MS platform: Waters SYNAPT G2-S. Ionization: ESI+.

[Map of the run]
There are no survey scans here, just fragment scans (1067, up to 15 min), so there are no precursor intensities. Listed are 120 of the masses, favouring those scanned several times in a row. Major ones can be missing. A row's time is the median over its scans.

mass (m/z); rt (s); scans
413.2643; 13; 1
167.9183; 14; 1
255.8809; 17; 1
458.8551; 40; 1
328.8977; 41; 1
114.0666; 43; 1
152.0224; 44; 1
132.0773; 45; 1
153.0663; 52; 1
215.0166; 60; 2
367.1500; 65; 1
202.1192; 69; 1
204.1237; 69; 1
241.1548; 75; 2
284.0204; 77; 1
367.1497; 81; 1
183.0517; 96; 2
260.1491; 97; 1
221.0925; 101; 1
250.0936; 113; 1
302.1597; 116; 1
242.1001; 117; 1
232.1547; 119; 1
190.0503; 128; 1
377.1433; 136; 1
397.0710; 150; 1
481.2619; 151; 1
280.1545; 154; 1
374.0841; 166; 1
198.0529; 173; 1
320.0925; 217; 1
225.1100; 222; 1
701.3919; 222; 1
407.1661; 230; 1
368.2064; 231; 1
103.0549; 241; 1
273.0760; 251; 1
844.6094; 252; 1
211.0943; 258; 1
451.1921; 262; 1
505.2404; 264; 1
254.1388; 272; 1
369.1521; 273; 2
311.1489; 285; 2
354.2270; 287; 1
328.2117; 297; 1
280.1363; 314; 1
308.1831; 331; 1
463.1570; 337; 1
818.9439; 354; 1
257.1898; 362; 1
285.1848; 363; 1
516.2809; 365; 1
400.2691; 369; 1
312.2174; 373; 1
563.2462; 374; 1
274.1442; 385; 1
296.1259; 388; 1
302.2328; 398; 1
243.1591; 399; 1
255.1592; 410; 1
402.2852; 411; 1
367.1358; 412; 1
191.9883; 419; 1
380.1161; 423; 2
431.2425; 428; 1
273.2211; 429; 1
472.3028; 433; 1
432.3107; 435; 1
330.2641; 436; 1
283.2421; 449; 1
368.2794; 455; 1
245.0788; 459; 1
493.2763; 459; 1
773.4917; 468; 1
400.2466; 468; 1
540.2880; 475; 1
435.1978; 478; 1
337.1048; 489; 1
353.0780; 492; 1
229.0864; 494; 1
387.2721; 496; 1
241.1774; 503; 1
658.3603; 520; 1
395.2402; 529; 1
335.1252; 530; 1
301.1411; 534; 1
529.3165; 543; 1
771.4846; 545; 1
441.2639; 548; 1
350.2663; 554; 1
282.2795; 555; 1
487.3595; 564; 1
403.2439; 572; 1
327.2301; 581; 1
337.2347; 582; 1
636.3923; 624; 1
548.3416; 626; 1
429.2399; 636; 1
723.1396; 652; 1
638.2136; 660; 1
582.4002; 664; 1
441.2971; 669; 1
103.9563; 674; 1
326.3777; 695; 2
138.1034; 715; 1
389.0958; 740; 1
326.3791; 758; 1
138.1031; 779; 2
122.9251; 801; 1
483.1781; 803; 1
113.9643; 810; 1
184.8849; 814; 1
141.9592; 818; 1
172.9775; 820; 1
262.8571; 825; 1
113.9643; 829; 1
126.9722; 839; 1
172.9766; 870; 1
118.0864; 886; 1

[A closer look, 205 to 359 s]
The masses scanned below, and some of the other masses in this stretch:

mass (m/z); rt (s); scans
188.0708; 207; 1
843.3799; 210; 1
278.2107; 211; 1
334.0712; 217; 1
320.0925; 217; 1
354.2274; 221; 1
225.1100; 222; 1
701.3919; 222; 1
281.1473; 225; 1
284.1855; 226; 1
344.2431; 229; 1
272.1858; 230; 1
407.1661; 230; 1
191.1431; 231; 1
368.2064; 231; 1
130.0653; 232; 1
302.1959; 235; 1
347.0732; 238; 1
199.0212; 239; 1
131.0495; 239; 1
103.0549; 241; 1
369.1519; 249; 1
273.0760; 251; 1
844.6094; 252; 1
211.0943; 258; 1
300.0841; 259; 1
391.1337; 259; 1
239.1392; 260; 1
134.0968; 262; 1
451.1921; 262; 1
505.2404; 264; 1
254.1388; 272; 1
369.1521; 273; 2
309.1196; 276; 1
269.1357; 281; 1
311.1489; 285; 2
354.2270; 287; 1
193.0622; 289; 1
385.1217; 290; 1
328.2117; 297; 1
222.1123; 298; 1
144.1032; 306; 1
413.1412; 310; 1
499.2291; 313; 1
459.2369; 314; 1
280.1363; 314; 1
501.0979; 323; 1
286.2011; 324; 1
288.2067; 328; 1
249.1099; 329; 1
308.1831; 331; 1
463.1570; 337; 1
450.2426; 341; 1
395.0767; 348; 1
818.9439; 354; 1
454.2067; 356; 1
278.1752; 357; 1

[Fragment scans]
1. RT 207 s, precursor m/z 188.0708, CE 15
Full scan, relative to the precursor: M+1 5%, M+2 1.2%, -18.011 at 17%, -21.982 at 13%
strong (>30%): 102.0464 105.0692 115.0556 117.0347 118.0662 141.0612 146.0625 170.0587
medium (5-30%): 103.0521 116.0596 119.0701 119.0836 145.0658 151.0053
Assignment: Ion formula C11H10NO2+; adduct and structure open. Estimated probability 0.95.
Peak formulas, by exact mass: 170.0587 = C11H8NO+ loss of H2O | 145.0658 = C10H9O+ loss of HNCO | 118.0662 = C8H8N+ loss of C3H2O2 | 117.0347 = C8H5O+ loss of C3H5NO | 115.0556 = C9H7+ loss of C2H3NO2 | 105.0692 = C8H9+ loss of C3HNO2

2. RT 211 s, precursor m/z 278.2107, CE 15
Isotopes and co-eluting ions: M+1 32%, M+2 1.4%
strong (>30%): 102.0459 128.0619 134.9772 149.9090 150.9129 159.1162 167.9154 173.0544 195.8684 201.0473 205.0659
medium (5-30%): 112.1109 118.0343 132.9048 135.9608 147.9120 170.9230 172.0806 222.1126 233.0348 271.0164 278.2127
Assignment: Ion formula probably C17H28NO2+. This scan alone may not settle the call. Some main peaks are unassigned, so the spectrum may be mixed.

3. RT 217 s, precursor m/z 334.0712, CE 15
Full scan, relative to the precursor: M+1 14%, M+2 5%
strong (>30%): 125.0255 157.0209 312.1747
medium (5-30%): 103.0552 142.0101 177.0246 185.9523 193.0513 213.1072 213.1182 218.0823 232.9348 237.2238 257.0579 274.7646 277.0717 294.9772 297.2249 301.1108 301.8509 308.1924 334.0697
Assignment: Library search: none. Formula: undetermined. Precursor loses C2H8NO4P to 193.0513. Fragments with one fitting formula: 103.0552 C8H7+.

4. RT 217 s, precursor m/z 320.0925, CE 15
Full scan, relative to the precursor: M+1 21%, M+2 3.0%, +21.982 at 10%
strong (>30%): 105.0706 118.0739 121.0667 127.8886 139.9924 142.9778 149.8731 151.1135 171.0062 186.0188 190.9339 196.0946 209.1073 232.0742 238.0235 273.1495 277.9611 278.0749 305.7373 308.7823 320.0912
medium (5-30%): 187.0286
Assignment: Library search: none. Formula: undetermined. Fragments with one fitting formula: 105.0706 C8H9+.

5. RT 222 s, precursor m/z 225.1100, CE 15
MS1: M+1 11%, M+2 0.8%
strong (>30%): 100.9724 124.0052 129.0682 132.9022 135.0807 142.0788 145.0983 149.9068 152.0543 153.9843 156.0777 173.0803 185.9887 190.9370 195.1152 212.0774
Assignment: Ion formula probably C12H17O4+. Possibly formed in the source. Some main peaks are unassigned, so the spectrum may be mixed.

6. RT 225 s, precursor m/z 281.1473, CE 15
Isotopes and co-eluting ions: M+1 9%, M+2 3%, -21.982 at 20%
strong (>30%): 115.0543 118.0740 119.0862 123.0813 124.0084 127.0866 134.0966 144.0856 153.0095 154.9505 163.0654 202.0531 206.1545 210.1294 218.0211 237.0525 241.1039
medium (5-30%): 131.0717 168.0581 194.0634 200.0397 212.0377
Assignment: Ion formula probably C12H22N2NaO4+. This ion alone may not settle the call. Some main peaks are unassigned, so the spectrum may be mixed.

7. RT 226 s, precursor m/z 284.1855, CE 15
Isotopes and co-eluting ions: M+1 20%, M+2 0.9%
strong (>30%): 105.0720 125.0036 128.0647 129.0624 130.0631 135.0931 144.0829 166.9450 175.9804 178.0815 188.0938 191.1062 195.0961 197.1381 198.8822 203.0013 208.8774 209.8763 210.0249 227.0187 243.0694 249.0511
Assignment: Ion formula probably C15H26NO4+. This scan alone may not settle the call. Some main peaks are unassigned, so the spectrum may be mixed.

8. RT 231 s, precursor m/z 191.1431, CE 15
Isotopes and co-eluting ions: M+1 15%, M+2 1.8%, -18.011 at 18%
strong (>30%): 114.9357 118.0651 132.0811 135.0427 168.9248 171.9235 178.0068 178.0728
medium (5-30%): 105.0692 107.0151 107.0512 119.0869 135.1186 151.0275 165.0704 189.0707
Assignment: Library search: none. Formula: undetermined. Fragments with one fitting formula: 132.0811 C9H10N+, 118.0651 C8H8N+.

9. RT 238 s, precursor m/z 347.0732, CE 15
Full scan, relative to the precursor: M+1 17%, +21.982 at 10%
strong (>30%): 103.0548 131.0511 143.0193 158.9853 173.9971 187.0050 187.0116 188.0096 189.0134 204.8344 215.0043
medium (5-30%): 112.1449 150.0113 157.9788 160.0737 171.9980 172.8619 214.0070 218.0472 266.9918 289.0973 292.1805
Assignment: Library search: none. Formula: undetermined. Fragments with one fitting formula: 103.0548 C8H7+.

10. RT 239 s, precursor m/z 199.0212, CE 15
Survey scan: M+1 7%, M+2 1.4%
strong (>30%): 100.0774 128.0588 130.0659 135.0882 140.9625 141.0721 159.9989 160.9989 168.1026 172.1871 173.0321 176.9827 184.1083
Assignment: Ion formula probably C6H8NaO6+. Possibly formed in the source. Some main peaks are unassigned, so the spectrum may be mixed.

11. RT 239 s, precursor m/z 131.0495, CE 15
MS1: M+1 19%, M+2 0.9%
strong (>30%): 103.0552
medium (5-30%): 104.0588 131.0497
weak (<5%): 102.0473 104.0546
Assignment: Ion formula C9H7O+; adduct and structure open. Estimated probability 0.99.
Peak formulas, by exact mass: 131.0497 = precursor | 103.0552 = C8H7+ loss of CO
Possible structures for C9H8O2 [M+H-H2O]+ (probability): Cinnamic acid, O=C(O)C=Cc1ccccc1 20% | something else 80%

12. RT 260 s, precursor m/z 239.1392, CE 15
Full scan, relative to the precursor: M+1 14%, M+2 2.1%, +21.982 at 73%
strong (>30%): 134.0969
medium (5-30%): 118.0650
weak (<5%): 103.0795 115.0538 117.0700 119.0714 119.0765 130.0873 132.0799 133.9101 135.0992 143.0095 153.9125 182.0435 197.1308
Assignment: Ion C12H19N2O3+, likely [M+H]+ of C12H18N2O3; structure open. Estimated probability 0.92. Class: Carboxylic acids and derivatives.
Peak formulas, by exact mass: 134.0969 = C9H12N+ | 119.0714 = C5H11O3+ | 118.0650 = C8H8N+ | 117.0700 = C9H9+
Possible structures for C12H18N2O3 [M+H]+ (probability): CC(=O)NC(CCCCn1cccc1)C(=O)O (in silico) 21% | something else 79%

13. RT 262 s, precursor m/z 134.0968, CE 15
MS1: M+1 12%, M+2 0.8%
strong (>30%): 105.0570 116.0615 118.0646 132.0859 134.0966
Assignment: Ion formula C9H12N+; adduct and structure open. Possibly formed in the source. Estimated probability 0.97.
Peak formulas, by exact mass: 134.0966 = precursor | 118.0646 = C8H8N+ loss of CH4

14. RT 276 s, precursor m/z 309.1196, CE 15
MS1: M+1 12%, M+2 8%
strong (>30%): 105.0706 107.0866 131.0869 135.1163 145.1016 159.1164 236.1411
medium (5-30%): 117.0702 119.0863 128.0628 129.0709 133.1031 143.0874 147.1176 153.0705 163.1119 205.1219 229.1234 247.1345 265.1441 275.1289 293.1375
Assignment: Ion C13H22KN2O4+, likely [M+K]+ of C13H22N2O4; structure open. Estimated probability 0.85. Class: Carboxylic acids and derivatives. This ion alone may not settle the call.
Peak formulas, by exact mass: 205.1219 = C13H17O2+ | 163.1119 = C11H15O+ | 159.1164 = C12H15+ | 153.0705 = C12H9+ | 147.1176 = C11H15+ | 145.1016 = C11H13+ | 135.1163 = C10H15+ | 131.0869 = C10H11+ | 129.0709 = C10H9+ | 119.0863 = C9H11+ | 117.0702 = C9H9+ | 107.0866 = C8H11+ | 105.0706 = C8H9+

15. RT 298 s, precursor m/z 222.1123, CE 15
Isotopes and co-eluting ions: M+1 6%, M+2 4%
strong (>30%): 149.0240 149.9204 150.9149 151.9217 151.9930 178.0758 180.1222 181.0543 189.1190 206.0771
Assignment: Ion formula probably C12H16NO3+. This ion alone may not settle the call. Some main peaks are unassigned, so the spectrum may be mixed.

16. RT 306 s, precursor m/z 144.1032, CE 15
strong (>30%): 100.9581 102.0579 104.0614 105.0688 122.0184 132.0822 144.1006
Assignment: Ion formula probably C7H14NO2+. This scan alone may not settle the call. Some main peaks are unassigned, so the spectrum may be mixed. The spectrum may be mixed.

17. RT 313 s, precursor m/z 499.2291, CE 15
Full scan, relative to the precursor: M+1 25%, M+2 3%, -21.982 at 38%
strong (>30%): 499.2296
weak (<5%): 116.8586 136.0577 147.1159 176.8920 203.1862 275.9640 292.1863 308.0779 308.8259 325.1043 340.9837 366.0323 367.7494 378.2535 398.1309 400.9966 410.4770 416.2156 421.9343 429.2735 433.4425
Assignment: Ion formula probably C23H35N2O10+. This ion alone may not settle the call.

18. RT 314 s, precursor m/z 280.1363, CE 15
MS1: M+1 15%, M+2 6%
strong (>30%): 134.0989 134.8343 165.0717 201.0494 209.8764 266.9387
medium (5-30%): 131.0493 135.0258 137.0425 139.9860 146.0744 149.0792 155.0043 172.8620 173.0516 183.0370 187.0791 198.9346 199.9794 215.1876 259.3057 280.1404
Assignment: Ion formula probably C15H22NO2S+. Some main peaks are unassigned, so the spectrum may be mixed.

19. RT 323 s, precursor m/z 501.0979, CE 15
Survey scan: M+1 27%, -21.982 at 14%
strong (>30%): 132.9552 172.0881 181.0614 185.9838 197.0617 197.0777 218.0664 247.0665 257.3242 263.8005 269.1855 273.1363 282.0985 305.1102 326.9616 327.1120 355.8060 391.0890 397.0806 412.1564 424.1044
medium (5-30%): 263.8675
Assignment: Ion formula probably C22H22NaO12+. This scan alone may not settle the call. Some main peaks are unassigned, so the spectrum may be mixed.

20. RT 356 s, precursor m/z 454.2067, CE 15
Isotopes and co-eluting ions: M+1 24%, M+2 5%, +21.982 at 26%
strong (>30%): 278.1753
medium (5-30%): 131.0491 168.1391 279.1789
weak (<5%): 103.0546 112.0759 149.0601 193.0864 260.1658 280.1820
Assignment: Ion C22H32NO9+, likely [M+H]+ of C22H31NO9; structure open. Estimated probability 0.96. Class: Organooxygen compounds.
Peak formulas, by exact mass: 278.1753 = C16H24NO3+ | 168.1391 = C10H18NO+ | 131.0491 = C9H7O+
Possible structures for C22H31NO9 [M+H]+ (probability): O=C(O)C1OC(Oc2cc(CCCCC(=O)N3CCCCC3)ccc2O)C(O)C(O)C1O (in silico) 8% | O=C(O)C1OC(Oc2ccc(CCCCC(=O)N3CCCCC3)cc2O)C(O)C(O)C1O (in silico) 8% | something else 84%

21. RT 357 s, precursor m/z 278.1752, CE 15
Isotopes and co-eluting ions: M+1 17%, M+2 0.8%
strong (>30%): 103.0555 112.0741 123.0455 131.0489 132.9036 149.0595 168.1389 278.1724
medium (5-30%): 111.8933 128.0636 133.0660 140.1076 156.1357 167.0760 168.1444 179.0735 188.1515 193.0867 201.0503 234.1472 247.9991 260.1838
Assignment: Ion formula C16H24NO3+; adduct and structure open. Estimated probability 0.95.
Peak formulas, by exact mass: 278.1724 = precursor | 234.1472 = C14H20NO2+ loss of C2H4O | 193.0867 = C11H13O3+ loss of C5H11N | 168.1389 = C10H18NO+ | 149.0595 = C9H9O2+ | 140.1076 = C8H14NO+ | 133.0660 = C9H9O+ | 131.0489 = C9H7O+ | 123.0455 = C7H7O2+ | 103.0555 = C8H7+

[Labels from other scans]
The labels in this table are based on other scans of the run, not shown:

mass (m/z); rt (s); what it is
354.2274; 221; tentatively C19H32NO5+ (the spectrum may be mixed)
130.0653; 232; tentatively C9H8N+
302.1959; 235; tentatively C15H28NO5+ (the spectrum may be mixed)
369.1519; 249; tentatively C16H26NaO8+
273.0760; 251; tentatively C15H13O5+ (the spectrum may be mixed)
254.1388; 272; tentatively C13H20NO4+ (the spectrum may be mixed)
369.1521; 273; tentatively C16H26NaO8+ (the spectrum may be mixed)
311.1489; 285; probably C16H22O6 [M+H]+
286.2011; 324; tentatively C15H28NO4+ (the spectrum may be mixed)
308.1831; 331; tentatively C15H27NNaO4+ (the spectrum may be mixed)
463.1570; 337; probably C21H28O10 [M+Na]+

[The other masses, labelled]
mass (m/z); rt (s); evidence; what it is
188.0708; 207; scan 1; C11H10NO2+
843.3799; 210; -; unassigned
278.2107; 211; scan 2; tentatively C17H28NO2+ (the spectrum may be mixed)
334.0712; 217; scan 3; unassigned
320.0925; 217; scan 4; unassigned
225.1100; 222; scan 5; tentatively C12H17O4+ (the spectrum may be mixed)
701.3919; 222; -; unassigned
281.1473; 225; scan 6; tentatively C12H22N2NaO4+ (the spectrum may be mixed)
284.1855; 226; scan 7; tentatively C15H26NO4+ (the spectrum may be mixed)
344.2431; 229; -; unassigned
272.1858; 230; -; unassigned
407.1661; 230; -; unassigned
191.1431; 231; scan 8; unassigned
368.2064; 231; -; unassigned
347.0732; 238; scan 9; unassigned
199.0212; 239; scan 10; tentatively C6H8NaO6+ (the spectrum may be mixed)
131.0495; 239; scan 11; C9H7O+
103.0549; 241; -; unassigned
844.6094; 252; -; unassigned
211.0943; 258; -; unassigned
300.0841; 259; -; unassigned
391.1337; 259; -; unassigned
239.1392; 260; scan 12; probably C12H18N2O3 [M+H]+
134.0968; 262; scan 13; C9H12N+
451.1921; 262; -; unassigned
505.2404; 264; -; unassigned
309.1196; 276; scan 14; probably C13H22N2O4 [M+K]+
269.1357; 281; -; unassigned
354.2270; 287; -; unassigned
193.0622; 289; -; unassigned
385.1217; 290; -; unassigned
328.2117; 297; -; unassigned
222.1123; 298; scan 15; tentatively C12H16NO3+ (the spectrum may be mixed)
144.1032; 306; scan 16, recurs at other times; tentatively C7H14NO2+ (the spectrum may be mixed) (perhaps background, or a peak's tail)
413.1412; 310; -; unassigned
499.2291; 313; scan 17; tentatively C23H35N2O10+
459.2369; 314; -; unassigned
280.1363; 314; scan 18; tentatively C15H22NO2S+ (the spectrum may be mixed)
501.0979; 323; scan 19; tentatively C22H22NaO12+ (the spectrum may be mixed)
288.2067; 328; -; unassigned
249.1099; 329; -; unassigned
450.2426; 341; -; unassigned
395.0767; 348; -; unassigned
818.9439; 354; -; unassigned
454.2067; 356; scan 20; probably C22H31NO9 [M+H]+
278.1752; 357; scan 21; C16H24NO3+